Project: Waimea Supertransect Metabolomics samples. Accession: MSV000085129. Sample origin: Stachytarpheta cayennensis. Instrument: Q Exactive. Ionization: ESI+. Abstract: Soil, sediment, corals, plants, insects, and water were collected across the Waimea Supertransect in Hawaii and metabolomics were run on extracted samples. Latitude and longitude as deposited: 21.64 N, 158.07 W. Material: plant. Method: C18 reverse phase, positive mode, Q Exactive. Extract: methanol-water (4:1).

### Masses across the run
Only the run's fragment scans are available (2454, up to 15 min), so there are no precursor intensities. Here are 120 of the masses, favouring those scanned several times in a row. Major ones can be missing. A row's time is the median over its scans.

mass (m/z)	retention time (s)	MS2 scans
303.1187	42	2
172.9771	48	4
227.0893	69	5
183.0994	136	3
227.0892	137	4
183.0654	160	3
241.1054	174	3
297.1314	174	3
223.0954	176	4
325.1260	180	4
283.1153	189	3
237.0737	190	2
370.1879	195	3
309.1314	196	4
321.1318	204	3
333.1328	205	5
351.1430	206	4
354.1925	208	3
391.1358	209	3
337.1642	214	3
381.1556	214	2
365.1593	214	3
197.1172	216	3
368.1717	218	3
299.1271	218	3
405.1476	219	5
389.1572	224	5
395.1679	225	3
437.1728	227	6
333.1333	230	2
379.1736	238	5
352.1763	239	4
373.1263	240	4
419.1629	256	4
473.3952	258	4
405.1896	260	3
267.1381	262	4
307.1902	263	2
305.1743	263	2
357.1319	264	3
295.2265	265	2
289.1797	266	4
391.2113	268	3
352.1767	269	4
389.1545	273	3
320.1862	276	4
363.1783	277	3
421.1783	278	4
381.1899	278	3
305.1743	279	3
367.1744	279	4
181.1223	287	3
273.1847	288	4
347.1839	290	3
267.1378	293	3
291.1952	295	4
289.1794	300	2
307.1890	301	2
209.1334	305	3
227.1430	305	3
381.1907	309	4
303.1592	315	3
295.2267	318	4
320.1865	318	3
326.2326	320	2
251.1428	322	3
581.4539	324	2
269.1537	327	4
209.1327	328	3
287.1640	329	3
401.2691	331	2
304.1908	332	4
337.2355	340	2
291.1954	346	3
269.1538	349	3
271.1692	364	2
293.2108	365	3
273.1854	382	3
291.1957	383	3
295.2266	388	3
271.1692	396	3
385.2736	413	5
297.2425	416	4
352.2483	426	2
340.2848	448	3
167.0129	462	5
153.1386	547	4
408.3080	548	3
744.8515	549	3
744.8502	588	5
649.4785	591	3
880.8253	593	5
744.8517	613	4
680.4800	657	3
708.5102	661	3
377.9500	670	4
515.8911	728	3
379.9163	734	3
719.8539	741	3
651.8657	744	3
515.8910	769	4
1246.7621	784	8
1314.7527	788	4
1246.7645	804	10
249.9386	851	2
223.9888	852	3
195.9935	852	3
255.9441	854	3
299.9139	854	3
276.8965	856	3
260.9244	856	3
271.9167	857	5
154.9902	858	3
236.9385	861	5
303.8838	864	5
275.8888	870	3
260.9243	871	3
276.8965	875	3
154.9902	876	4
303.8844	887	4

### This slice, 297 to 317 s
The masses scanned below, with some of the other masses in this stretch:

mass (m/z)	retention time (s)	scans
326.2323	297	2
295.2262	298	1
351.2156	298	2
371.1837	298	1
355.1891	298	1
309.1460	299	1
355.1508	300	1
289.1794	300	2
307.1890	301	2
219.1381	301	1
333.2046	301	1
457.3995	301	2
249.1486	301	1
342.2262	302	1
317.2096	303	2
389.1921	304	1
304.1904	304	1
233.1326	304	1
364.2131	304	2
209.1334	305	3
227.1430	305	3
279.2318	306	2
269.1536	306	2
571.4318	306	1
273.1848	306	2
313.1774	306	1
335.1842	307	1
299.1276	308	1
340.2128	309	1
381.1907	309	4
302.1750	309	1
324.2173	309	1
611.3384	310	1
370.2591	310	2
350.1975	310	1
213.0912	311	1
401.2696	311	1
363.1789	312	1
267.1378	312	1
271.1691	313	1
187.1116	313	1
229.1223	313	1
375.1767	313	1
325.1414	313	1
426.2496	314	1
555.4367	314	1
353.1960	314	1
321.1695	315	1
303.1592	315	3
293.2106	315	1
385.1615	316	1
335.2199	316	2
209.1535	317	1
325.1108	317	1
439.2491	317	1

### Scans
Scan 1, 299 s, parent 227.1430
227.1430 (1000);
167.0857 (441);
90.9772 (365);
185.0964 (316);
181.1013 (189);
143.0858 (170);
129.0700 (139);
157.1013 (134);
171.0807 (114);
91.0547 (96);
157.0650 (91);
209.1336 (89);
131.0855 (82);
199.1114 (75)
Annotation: Composition C16H19O+; not identified further. Confidence 1.00.
Assigned peaks: 227.1430 precursor; 209.1336 C16H17+; 199.1114 C14H15O+; 185.0964 C13H13O+; 181.1013 C14H13+; 171.0807 C12H11O+; 167.0857 C13H11+; 157.1013 C12H13+; 157.0650 C11H9O+; 143.0858 C11H11+; 131.0855 C10H11+; 129.0700 C10H9+; 91.0547 C7H7+

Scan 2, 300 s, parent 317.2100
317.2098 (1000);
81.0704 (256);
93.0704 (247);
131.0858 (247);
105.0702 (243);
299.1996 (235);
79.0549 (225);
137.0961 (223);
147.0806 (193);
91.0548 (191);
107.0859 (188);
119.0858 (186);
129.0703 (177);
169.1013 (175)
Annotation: Level 3: C20H28O3 | [M+H]+ | 9-hydroxy-1,4a-dimethyl-7-propan-2-yl-2,3,4,9,10,10a-hexahydrophenanthrene-1-carboxylic acid or isomer | CC(C)c1ccc2c(c1)C(O)CC1C(C)(C(=O)O)CCCC21C The isomer CCCCC=CC=CC1=C(C=CCCCCC(=O)O)CCC1=O fits about as well. Class: Prenol lipids.
Assigned peaks: 317.2098 precursor; 169.1013 C13H13+; 147.0806 C10H11O+; 131.0858 C10H11+; 129.0703 C10H9+; 119.0858 C9H11+; 107.0859 C8H11+; 105.0702 C8H9+; 93.0704 C7H9+; 91.0548 C7H7+; 81.0704 C6H9+; 79.0549 C6H7+

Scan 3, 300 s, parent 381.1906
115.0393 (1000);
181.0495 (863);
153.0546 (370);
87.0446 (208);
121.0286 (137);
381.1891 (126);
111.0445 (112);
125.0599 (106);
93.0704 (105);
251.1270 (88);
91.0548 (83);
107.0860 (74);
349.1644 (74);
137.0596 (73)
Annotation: C20H29O7+; most likely C20H28O7 as [M+H]+. No structure assigned. Confidence 0.76.
Assigned peaks: 381.1891 precursor; 349.1644 C19H25O6+; 181.0495 C9H9O4+; 153.0546 C8H9O3+; 137.0596 C8H9O2+; 125.0599 C7H9O2+; 121.0286 C7H5O2+; 115.0393 C5H7O3+; 111.0445 C6H7O2+; 107.0860 C8H11+; 93.0704 C7H9+; 91.0548 C7H7+; 87.0446 C4H7O2+

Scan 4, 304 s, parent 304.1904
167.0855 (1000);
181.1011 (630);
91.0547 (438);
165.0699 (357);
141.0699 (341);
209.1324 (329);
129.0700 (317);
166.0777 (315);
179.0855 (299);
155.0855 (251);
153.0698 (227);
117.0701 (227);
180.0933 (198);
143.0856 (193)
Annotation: C18H26NO3+; most likely C18H22O3 as [M+NH4]+. No structure assigned. Confidence 0.96.
Assigned peaks: 209.1324 C16H17+; 167.0855 C13H11+; 166.0777 C13H10+•; 165.0699 C13H9+; 155.0855 C12H11+; 153.0698 C12H9+; 143.0856 C11H11+; 141.0699 C11H9+; 129.0700 C10H9+; 117.0701 C9H9+; 91.0547 C7H7+

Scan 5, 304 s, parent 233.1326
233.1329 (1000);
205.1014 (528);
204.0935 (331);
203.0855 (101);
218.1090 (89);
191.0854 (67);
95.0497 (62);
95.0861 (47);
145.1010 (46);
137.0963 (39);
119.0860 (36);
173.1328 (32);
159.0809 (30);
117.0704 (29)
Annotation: Ion formula probably C18H17+. Confidence 0.87.
Assigned peaks: 233.1329 precursor; 218.1090 C17H14+•; 205.1014 C16H13+; 204.0935 C16H12+•; 203.0855 C16H11+; 191.0854 C15H11+; 145.1010 C11H13+; 119.0860 C9H11+; 117.0704 C9H9+; 95.0861 C7H11+

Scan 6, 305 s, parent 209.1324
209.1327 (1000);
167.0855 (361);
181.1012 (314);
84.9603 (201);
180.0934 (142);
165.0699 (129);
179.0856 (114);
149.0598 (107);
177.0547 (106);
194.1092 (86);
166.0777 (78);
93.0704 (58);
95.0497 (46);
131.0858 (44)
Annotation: Composition C16H17+; not identified further. Confidence 0.92.
Ranked candidates for C16H18O [M+H-H2O]+: 2-(4-phenylphenyl)butan-2-ol, CCC(C)(O)c1ccc(-c2ccccc2)cc1 (0.18); 2-(2-phenylphenyl)butan-2-ol, CCC(C)(O)c1ccccc1-c1ccccc1 (0.03); not listed (0.79)
Assigned peaks: 209.1327 precursor; 194.1092 C15H14+•; 181.1012 C14H13+; 180.0934 C14H12+•; 179.0856 C14H11+; 167.0855 C13H11+; 166.0777 C13H10+•; 165.0699 C13H9+; 131.0858 C10H11+; 93.0704 C7H9+

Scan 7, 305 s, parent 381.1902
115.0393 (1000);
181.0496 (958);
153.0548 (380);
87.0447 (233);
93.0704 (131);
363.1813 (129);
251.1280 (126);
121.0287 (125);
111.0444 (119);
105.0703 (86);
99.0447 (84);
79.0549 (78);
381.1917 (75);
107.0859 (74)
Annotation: C20H29O7+; most likely C20H28O7 as [M+H]+. No structure assigned. Confidence 0.77.
Assigned peaks: 381.1917 precursor; 363.1813 C20H27O6+; 251.1280 C14H19O4+; 181.0496 C9H9O4+; 153.0548 C8H9O3+; 121.0287 C7H5O2+; 115.0393 C5H7O3+; 111.0444 C6H7O2+; 107.0859 C8H11+; 105.0703 C8H9+; 99.0447 C5H7O2+; 93.0704 C7H9+; 87.0447 C4H7O2+; 79.0549 C6H7+

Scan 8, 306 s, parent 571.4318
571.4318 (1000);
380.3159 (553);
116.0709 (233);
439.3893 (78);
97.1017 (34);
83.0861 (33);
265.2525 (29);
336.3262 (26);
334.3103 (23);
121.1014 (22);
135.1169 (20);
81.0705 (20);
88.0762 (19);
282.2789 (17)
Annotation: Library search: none. Ranked ion formulas (unconfirmed): C31H59N2O7+, score 0.60. Under C31H59N2O7+: assigned product ions: 439.3893 C26H51N2O3+, 380.3159 C23H42NO3+, 336.3262 C22H42NO+, 334.3103 C22H40NO+, 265.2525 C18H33O+, 121.1014 C9H13+, 116.0709 C5H10NO2+, 97.1017 C7H13+, 83.0861 C6H11+. Mass differences fit C5H8O4 to 439.3893.

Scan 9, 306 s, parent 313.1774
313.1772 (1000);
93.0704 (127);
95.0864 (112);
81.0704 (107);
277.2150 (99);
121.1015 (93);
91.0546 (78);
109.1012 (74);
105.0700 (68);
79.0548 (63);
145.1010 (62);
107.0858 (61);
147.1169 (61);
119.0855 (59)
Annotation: Ion formula probably C18H26NaO3+. Confidence 0.68.
Assigned peaks: 313.1772 precursor; 147.1169 C11H15+; 145.1010 C11H13+; 121.1015 C9H13+; 119.0855 C9H11+; 109.1012 C8H13+; 107.0858 C8H11+; 105.0700 C8H9+; 95.0864 C7H11+; 93.0704 C7H9+; 91.0546 C7H7+; 81.0704 C6H9+; 79.0548 C6H7+

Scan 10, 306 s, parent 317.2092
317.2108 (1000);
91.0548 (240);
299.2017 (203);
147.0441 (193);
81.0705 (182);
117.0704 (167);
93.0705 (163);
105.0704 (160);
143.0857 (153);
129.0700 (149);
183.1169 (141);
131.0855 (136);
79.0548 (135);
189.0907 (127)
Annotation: C18H30NaO3+; most likely C18H30O3 as [M+Na]+. No structure assigned. Another ion of the same compound would help confirm this. Confidence 0.84.
Assigned peaks: 317.2108 precursor; 143.0857 C11H11+; 131.0855 C10H11+; 129.0700 C10H9+; 117.0704 C9H9+; 105.0704 C8H9+; 93.0705 C7H9+; 91.0548 C7H7+; 81.0705 C6H9+; 79.0548 C6H7+

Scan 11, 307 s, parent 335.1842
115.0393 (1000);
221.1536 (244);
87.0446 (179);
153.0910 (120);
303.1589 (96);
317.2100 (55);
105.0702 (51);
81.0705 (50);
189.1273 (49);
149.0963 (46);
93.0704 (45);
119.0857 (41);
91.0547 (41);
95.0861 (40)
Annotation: Ion formula probably C19H27O5+. This scan alone may not settle the call. Confidence 0.55.
Assigned peaks: 303.1589 C18H23O4+; 221.1536 C14H21O2+; 189.1273 C13H17O+; 153.0910 C9H13O2+; 149.0963 C10H13O+; 119.0857 C9H11+; 115.0393 C5H7O3+; 105.0702 C8H9+; 93.0704 C7H9+; 91.0547 C7H7+; 87.0446 C4H7O2+; 81.0705 C6H9+

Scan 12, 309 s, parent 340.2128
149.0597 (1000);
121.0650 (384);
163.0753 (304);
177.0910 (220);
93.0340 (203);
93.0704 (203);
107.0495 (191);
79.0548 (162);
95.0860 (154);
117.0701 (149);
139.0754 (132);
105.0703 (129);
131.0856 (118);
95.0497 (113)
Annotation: C18H30NO5+; most likely C18H26O5 as [M+NH4]+. No structure assigned. This scan alone may not settle the call. Confidence 0.78.
Assigned peaks: 177.0910 C11H13O2+; 163.0753 C10H11O2+; 149.0597 C9H9O2+; 139.0754 C8H11O2+; 131.0856 C10H11+; 121.0650 C8H9O+; 117.0701 C9H9+; 107.0495 C7H7O+; 105.0703 C8H9+; 95.0860 C7H11+; 95.0497 C6H7O+; 93.0704 C7H9+; 93.0340 C6H5O+; 79.0548 C6H7+

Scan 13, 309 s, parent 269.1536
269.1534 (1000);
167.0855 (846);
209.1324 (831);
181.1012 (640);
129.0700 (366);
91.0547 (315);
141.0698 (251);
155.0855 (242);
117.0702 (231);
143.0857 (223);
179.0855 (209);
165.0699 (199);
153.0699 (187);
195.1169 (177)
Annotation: Appears at about the same time as scan 4, and together they fit one molecule, C18H22O3, as [M+NH4]+ there and [M+H-H2O]+ here. The ion is then C18H21O2+.
Assigned peaks: 269.1534 precursor; 209.1324 C16H17+; 195.1169 C15H15+; 181.1012 C14H13+; 179.0855 C14H11+; 167.0855 C13H11+; 165.0699 C13H9+; 155.0855 C12H11+; 153.0699 C12H9+; 143.0857 C11H11+; 141.0698 C11H9+; 129.0700 C10H9+; 117.0702 C9H9+; 91.0547 C7H7+

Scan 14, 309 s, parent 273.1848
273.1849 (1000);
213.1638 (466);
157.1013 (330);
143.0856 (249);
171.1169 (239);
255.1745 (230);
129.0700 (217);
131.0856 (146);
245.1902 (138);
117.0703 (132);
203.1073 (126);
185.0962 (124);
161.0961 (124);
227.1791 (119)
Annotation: Composition C18H25O2+; not identified further. Confidence 0.99.
Assigned peaks: 273.1849 precursor; 255.1745 C18H23O+; 245.1902 C17H25O+; 227.1791 C17H23+; 213.1638 C16H21+; 203.1073 C13H15O2+; 185.0962 C13H13O+; 171.1169 C13H15+; 161.0961 C11H13O+; 157.1013 C12H13+; 143.0856 C11H11+; 131.0856 C10H11+; 129.0700 C10H9+; 117.0703 C9H9+

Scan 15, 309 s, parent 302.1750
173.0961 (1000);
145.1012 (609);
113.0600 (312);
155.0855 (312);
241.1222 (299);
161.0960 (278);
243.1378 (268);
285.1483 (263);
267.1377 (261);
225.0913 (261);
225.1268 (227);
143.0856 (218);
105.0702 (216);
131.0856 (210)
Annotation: Composition C18H24NO3+; not identified further. Confidence 0.99.
Assigned peaks: 285.1483 C18H21O3+; 267.1377 C18H19O2+; 243.1378 C16H19O2+; 241.1222 C16H17O2+; 225.1268 C16H17O+; 225.0913 C15H13O2+; 173.0961 C12H13O+; 161.0960 C11H13O+; 155.0855 C12H11+; 145.1012 C11H13+; 143.0856 C11H11+; 131.0856 C10H11+; 113.0600 C6H9O2+; 105.0702 C8H9+

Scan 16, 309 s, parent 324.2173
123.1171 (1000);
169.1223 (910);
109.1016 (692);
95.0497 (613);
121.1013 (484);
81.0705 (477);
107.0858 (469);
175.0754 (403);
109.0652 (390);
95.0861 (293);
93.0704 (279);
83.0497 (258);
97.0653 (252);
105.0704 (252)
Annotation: Composition C18H30NO4+; not identified further. Confidence 0.99.
Assigned peaks: 175.0754 C11H11O2+; 169.1223 C10H17O2+; 123.1171 C9H15+; 121.1013 C9H13+; 109.1016 C8H13+; 109.0652 C7H9O+; 107.0858 C8H11+; 105.0704 C8H9+; 97.0653 C6H9O+; 95.0861 C7H11+; 95.0497 C6H7O+; 93.0704 C7H9+; 83.0497 C5H7O+; 81.0705 C6H9+

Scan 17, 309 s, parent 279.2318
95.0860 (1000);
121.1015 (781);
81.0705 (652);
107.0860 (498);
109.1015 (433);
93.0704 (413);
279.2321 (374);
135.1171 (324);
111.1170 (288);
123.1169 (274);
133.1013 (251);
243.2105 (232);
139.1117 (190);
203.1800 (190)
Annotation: Composition C18H31O2+; not identified further. Confidence 1.00. Likely class: Fatty Acyls.
Assigned peaks: 279.2321 precursor; 243.2105 C18H27+; 203.1800 C15H23+; 139.1117 C9H15O+; 135.1171 C10H15+; 133.1013 C10H13+; 123.1169 C9H15+; 121.1015 C9H13+; 111.1170 C8H15+; 109.1015 C8H13+; 107.0860 C8H11+; 95.0860 C7H11+; 93.0704 C7H9+; 81.0705 C6H9+

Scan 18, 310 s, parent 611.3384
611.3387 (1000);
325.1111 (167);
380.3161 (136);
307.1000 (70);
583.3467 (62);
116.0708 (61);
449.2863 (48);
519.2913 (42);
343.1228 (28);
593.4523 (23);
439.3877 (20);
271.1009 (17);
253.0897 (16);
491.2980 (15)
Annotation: Ion formula probably C30H52NaO11+. Another ion of the same compound would help confirm this. Confidence 0.53.
Assigned peaks: 611.3387 precursor; 583.3467 C29H52NaO10+; 491.2980 C26H44NaO7+; 449.2863 C24H42NaO6+; 343.1228 C12H23O11+; 325.1111 C10H22NaO10+; 307.1000 C10H20NaO9+

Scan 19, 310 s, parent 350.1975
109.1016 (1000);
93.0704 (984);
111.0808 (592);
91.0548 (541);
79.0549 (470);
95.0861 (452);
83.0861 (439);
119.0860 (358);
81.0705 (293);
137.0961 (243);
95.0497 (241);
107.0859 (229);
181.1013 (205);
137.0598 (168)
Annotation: C19H28NO5+; most likely C19H24O5 as [M+NH4]+. No structure assigned. Confidence 0.92.
Assigned peaks: 181.1013 C14H13+; 137.0961 C9H13O+; 137.0598 C8H9O2+; 119.0860 C9H11+; 111.0808 C7H11O+; 109.1016 C8H13+; 107.0859 C8H11+; 95.0861 C7H11+; 95.0497 C6H7O+; 93.0704 C7H9+; 91.0548 C7H7+; 83.0861 C6H11+; 81.0705 C6H9+; 79.0549 C6H7+

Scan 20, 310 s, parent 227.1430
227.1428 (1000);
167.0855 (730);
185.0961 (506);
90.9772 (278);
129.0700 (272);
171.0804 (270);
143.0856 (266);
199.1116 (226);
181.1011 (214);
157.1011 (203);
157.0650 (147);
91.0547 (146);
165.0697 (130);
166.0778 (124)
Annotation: Composition C16H19O+; not identified further. Confidence 1.00.
Assigned peaks: 227.1428 precursor; 199.1116 C14H15O+; 185.0961 C13H13O+; 181.1011 C14H13+; 171.0804 C12H11O+; 167.0855 C13H11+; 166.0778 C13H10+•; 165.0697 C13H9+; 157.1011 C12H13+; 157.0650 C11H9O+; 143.0856 C11H11+; 129.0700 C10H9+; 91.0547 C7H7+

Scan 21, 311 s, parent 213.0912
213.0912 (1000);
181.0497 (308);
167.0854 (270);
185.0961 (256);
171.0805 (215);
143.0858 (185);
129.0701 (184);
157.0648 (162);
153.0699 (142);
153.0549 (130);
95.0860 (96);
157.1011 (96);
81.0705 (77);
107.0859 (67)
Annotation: Composition C14H13O2+; not identified further. Confidence 1.00.
Assigned peaks: 213.0912 precursor; 185.0961 C13H13O+; 171.0805 C12H11O+; 167.0854 C13H11+; 157.1011 C12H13+; 157.0648 C11H9O+; 153.0699 C12H9+; 143.0858 C11H11+; 129.0701 C10H9+; 81.0705 C6H9+

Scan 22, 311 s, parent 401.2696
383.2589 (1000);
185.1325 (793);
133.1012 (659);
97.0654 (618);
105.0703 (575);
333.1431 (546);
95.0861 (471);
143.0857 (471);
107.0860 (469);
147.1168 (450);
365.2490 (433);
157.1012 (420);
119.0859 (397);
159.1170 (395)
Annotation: Level 3: related to the [M+H]+ ion of Medrysone, CC(=O)C1CCC2C3CC(C)C4=CC(=O)CCC4(C)C3C(O)CC12C, with +C3H4O (+56.0262 Da). Formula C25H36O4, [M+H]+. The link is tentative.
Assigned peaks: 383.2589 C25H35O3+; 365.2490 C25H33O2+; 185.1325 C14H17+; 159.1170 C12H15+; 157.1012 C12H13+; 147.1168 C11H15+; 143.0857 C11H11+; 133.1012 C10H13+; 119.0859 C9H11+; 107.0860 C8H11+; 105.0703 C8H9+; 97.0654 C6H9O+; 95.0861 C7H11+

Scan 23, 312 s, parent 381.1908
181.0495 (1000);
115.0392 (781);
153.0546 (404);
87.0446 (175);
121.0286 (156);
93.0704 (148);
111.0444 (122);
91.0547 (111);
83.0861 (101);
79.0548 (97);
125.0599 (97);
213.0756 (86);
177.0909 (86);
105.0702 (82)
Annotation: C20H29O7+; most likely C20H28O7 as [M+H]+. No structure assigned. Confidence 0.77.
Assigned peaks: 213.0756 C10H13O5+; 181.0495 C9H9O4+; 177.0909 C11H13O2+; 153.0546 C8H9O3+; 125.0599 C7H9O2+; 121.0286 C7H5O2+; 115.0392 C5H7O3+; 111.0444 C6H7O2+; 105.0702 C8H9+; 93.0704 C7H9+; 91.0547 C7H7+; 87.0446 C4H7O2+; 83.0861 C6H11+; 79.0548 C6H7+

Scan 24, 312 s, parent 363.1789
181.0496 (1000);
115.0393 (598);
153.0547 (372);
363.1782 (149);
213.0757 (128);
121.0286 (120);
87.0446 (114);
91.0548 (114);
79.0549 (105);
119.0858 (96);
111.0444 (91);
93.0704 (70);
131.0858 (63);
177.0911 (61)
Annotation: This mass peaks at the same time as that of scan 3, and together they fit one molecule, C20H28O7, as [M+H]+ there and [M+H-H2O]+ here. So this ion is probably C20H27O6+.
Assigned peaks: 363.1782 precursor; 213.0757 C10H13O5+; 181.0496 C9H9O4+; 177.0911 C11H13O2+; 153.0547 C8H9O3+; 131.0858 C10H11+; 121.0286 C7H5O2+; 119.0858 C9H11+; 115.0393 C5H7O3+; 111.0444 C6H7O2+; 93.0704 C7H9+; 91.0548 C7H7+; 87.0446 C4H7O2+; 79.0549 C6H7+

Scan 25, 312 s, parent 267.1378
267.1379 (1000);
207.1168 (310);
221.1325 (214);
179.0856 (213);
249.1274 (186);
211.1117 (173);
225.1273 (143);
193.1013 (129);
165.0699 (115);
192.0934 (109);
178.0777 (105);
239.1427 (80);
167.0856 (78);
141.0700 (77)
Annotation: Composition C18H19O2+; not identified further. Confidence 1.00.
Assigned peaks: 267.1379 precursor; 249.1274 C18H17O+; 239.1427 C17H19O+; 225.1273 C16H17O+; 221.1325 C17H17+; 211.1117 C15H15O+; 207.1168 C16H15+; 193.1013 C15H13+; 192.0934 C15H12+•; 179.0856 C14H11+; 178.0777 C14H10+•; 167.0856 C13H11+; 165.0699 C13H9+; 141.0700 C11H9+

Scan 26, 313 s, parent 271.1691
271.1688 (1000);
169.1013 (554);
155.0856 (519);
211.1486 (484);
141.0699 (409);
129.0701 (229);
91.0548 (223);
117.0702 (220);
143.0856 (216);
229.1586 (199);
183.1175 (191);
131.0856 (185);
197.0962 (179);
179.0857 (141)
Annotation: Composition C18H23O2+; not identified further. Confidence 1.00.
Assigned peaks: 271.1688 precursor; 229.1586 C16H21O+; 211.1486 C16H19+; 197.0962 C14H13O+; 183.1175 C14H15+; 169.1013 C13H13+; 155.0856 C12H11+; 143.0856 C11H11+; 141.0699 C11H9+; 131.0856 C10H11+; 129.0701 C10H9+; 117.0702 C9H9+; 91.0548 C7H7+

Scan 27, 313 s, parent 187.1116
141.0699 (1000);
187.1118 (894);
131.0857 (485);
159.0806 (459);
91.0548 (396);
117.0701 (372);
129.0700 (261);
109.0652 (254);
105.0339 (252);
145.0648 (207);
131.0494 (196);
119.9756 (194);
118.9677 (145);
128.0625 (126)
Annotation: Composition C13H15O+; not identified further. Confidence 0.99.
Assigned peaks: 187.1118 precursor; 159.0806 C11H11O+; 145.0648 C10H9O+; 141.0699 C11H9+; 131.0857 C10H11+; 131.0494 C9H7O+; 129.0700 C10H9+; 128.0625 C10H8+•; 117.0701 C9H9+; 109.0652 C7H9O+; 105.0339 C7H5O+; 91.0548 C7H7+

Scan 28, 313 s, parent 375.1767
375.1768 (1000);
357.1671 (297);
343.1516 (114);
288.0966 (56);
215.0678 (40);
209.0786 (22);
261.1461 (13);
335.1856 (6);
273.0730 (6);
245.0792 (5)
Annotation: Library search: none. Ranked ion formulas (unconfirmed): C19H28NaO6+, score 0.75. Top candidate: [M+Na]+ of C19H28O6. Under C19H28NaO6+: peaks explained: 357.1671 C19H26NaO5+, 343.1516 C18H24NaO5+, 261.1461 C14H22NaO3+, 215.0678 C11H12NaO3+, 209.0786 C9H14NaO4+. Mass differences fit H2O to 357.1671, CH4O to 343.1516.

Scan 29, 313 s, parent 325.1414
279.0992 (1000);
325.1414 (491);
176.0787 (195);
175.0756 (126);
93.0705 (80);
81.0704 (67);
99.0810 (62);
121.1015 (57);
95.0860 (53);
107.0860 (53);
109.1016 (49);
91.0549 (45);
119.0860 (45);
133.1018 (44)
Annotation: C18H22NaO4+; most likely C18H22O4 as [M+Na]+. No structure assigned. Confidence 0.93.
Assigned peaks: 325.1414 precursor; 279.0992 C16H16NaO3+; 175.0756 C11H11O2+; 133.1018 C10H13+; 121.1015 C9H13+; 119.0860 C9H11+; 109.1016 C8H13+; 107.0860 C8H11+; 99.0810 C6H11O+; 95.0860 C7H11+; 93.0705 C7H9+; 91.0549 C7H7+; 81.0704 C6H9+

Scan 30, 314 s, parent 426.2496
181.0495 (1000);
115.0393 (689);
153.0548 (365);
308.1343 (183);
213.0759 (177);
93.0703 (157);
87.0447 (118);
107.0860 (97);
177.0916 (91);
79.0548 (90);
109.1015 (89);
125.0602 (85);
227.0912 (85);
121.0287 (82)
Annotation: C22H36NO7+; most likely C22H32O7 as [M+NH4]+. No structure assigned. Confidence 0.83.
Assigned peaks: 227.0912 C11H15O5+; 213.0759 C10H13O5+; 181.0495 C9H9O4+; 177.0916 C11H13O2+; 153.0548 C8H9O3+; 125.0602 C7H9O2+; 121.0287 C7H5O2+; 115.0393 C5H7O3+; 109.1015 C8H13+; 107.0860 C8H11+; 93.0703 C7H9+; 87.0447 C4H7O2+; 79.0548 C6H7+

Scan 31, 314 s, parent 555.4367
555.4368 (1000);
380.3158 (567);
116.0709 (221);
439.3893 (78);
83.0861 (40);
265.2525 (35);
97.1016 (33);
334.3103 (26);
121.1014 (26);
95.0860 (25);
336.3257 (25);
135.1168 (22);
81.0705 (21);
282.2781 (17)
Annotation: Composition C31H59N2O6+; not identified further. Confidence 0.93. Likely class: Carboxylic acids and derivatives.
Assigned peaks: 555.4368 precursor; 439.3893 C26H51N2O3+; 380.3158 C23H42NO3+; 336.3257 C22H42NO+; 334.3103 C22H40NO+; 265.2525 C18H33O+; 121.1014 C9H13+; 116.0709 C5H10NO2+; 97.1016 C7H13+; 95.0860 C7H11+; 83.0861 C6H11+

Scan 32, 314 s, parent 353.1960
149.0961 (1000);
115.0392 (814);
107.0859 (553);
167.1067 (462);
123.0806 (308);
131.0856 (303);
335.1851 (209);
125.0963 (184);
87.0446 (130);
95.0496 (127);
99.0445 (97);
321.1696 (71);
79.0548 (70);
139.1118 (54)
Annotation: Ion formula probably C19H29O6+. Confidence 0.78.
Assigned peaks: 335.1851 C19H27O5+; 321.1696 C18H25O5+; 167.1067 C10H15O2+; 149.0961 C10H13O+; 139.1118 C9H15O+; 131.0856 C10H11+; 125.0963 C8H13O+; 123.0806 C8H11O+; 115.0392 C5H7O3+; 107.0859 C8H11+; 99.0445 C5H7O2+; 95.0496 C6H7O+; 87.0446 C4H7O2+; 79.0548 C6H7+

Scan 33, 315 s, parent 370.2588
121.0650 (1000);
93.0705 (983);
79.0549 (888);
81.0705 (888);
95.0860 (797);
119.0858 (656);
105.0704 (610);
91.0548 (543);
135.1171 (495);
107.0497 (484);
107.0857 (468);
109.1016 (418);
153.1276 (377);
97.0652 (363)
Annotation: C20H36NO5+; most likely C20H32O5 as [M+NH4]+. No structure assigned. Confidence 0.91.
Ranked candidates for C20H32O5 [M+NH4]+: PGI2, CCCCCC(O)C=CC1C(O)CC2OC(=CCCCC(=O)O)CC21 (0.11); Thromboxane A2, CCCCCC(O)C=CC1OC2CC(O2)C1CC=CCCCC(=O)O (0.07); not listed (0.82)
Assigned peaks: 153.1276 C10H17O+; 135.1171 C10H15+; 121.0650 C8H9O+; 119.0858 C9H11+; 109.1016 C8H13+; 107.0857 C8H11+; 107.0497 C7H7O+; 105.0704 C8H9+; 97.0652 C6H9O+; 95.0860 C7H11+; 93.0705 C7H9+; 91.0548 C7H7+; 81.0705 C6H9+; 79.0549 C6H7+

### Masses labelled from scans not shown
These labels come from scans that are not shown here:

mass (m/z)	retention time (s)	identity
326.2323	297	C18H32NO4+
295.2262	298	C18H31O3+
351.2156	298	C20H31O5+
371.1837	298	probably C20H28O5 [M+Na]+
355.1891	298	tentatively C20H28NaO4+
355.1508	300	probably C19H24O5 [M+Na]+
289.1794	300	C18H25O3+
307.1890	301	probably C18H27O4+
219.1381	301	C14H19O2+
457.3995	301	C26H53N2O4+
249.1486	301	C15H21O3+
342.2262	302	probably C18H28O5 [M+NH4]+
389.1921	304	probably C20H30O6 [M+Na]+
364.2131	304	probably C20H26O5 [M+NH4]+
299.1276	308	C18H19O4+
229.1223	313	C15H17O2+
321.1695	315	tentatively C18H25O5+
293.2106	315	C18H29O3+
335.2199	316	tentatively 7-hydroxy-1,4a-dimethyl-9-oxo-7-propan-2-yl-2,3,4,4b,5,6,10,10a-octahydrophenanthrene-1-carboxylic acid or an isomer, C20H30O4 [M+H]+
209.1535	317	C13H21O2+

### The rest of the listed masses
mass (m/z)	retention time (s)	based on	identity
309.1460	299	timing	probably [M+Na]+ of the molecule that gives 304.1904 (C18H22O3)
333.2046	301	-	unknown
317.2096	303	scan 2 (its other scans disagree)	tentatively 9-hydroxy-1,4a-dimethyl-7-propan-2-yl-2,3,4,9,10,10a-hexahydrophenanthrene-1-carboxylic acid or an isomer, C20H28O3 [M+H]+
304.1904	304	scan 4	probably C18H22O3 [M+NH4]+
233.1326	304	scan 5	tentatively C18H17+
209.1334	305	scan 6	C16H17+
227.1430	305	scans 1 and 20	C16H19O+
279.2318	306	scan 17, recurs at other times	C18H31O2+ (perhaps background, or a peak's tail)
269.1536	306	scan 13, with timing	probably [M+H-H2O]+ of the molecule that gives 304.1904 (C18H22O3)
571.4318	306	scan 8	unknown
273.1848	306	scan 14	C18H25O2+
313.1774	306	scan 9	tentatively C18H26NaO3+
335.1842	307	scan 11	tentatively C19H27O5+
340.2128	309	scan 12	probably C18H26O5 [M+NH4]+
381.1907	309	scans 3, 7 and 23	probably C20H28O7 [M+H]+
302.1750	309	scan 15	C18H24NO3+
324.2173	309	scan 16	C18H30NO4+
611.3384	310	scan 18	tentatively C30H52NaO11+
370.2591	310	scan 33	probably C20H32O5 [M+NH4]+
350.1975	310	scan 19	probably C19H24O5 [M+NH4]+
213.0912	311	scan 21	C14H13O2+
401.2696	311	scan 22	probably C25H36O4 [M+H]+
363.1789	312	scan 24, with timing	probably [M+H-H2O]+ of the molecule that gives 381.1907 (C20H28O7)
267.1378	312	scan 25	C18H19O2+
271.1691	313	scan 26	C18H23O2+
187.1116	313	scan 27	C13H15O+
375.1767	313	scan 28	unknown
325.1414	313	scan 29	probably C18H22O4 [M+Na]+
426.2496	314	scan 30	probably C22H32O7 [M+NH4]+
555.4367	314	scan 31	C31H59N2O6+
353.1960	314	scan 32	tentatively C19H29O6+
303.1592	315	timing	probably [M+H]+ of the molecule that gives 325.1414 (C18H22O4)
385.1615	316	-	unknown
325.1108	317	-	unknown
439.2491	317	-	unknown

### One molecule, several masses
- At 304 s, 3 masses probably come from one molecule, C18H22O3: 304.1904 [M+NH4]+, 309.1460 [M+Na]+ and 269.1536 [M+H-H2O]+.
- At 309 s, 2 masses probably come from one molecule, C20H28O7: 381.1907 [M+H]+ and 363.1789 [M+H-H2O]+.
- At 313 s, 2 masses probably come from one molecule, C18H22O4: 325.1414 [M+Na]+ and 303.1592 [M+H]+.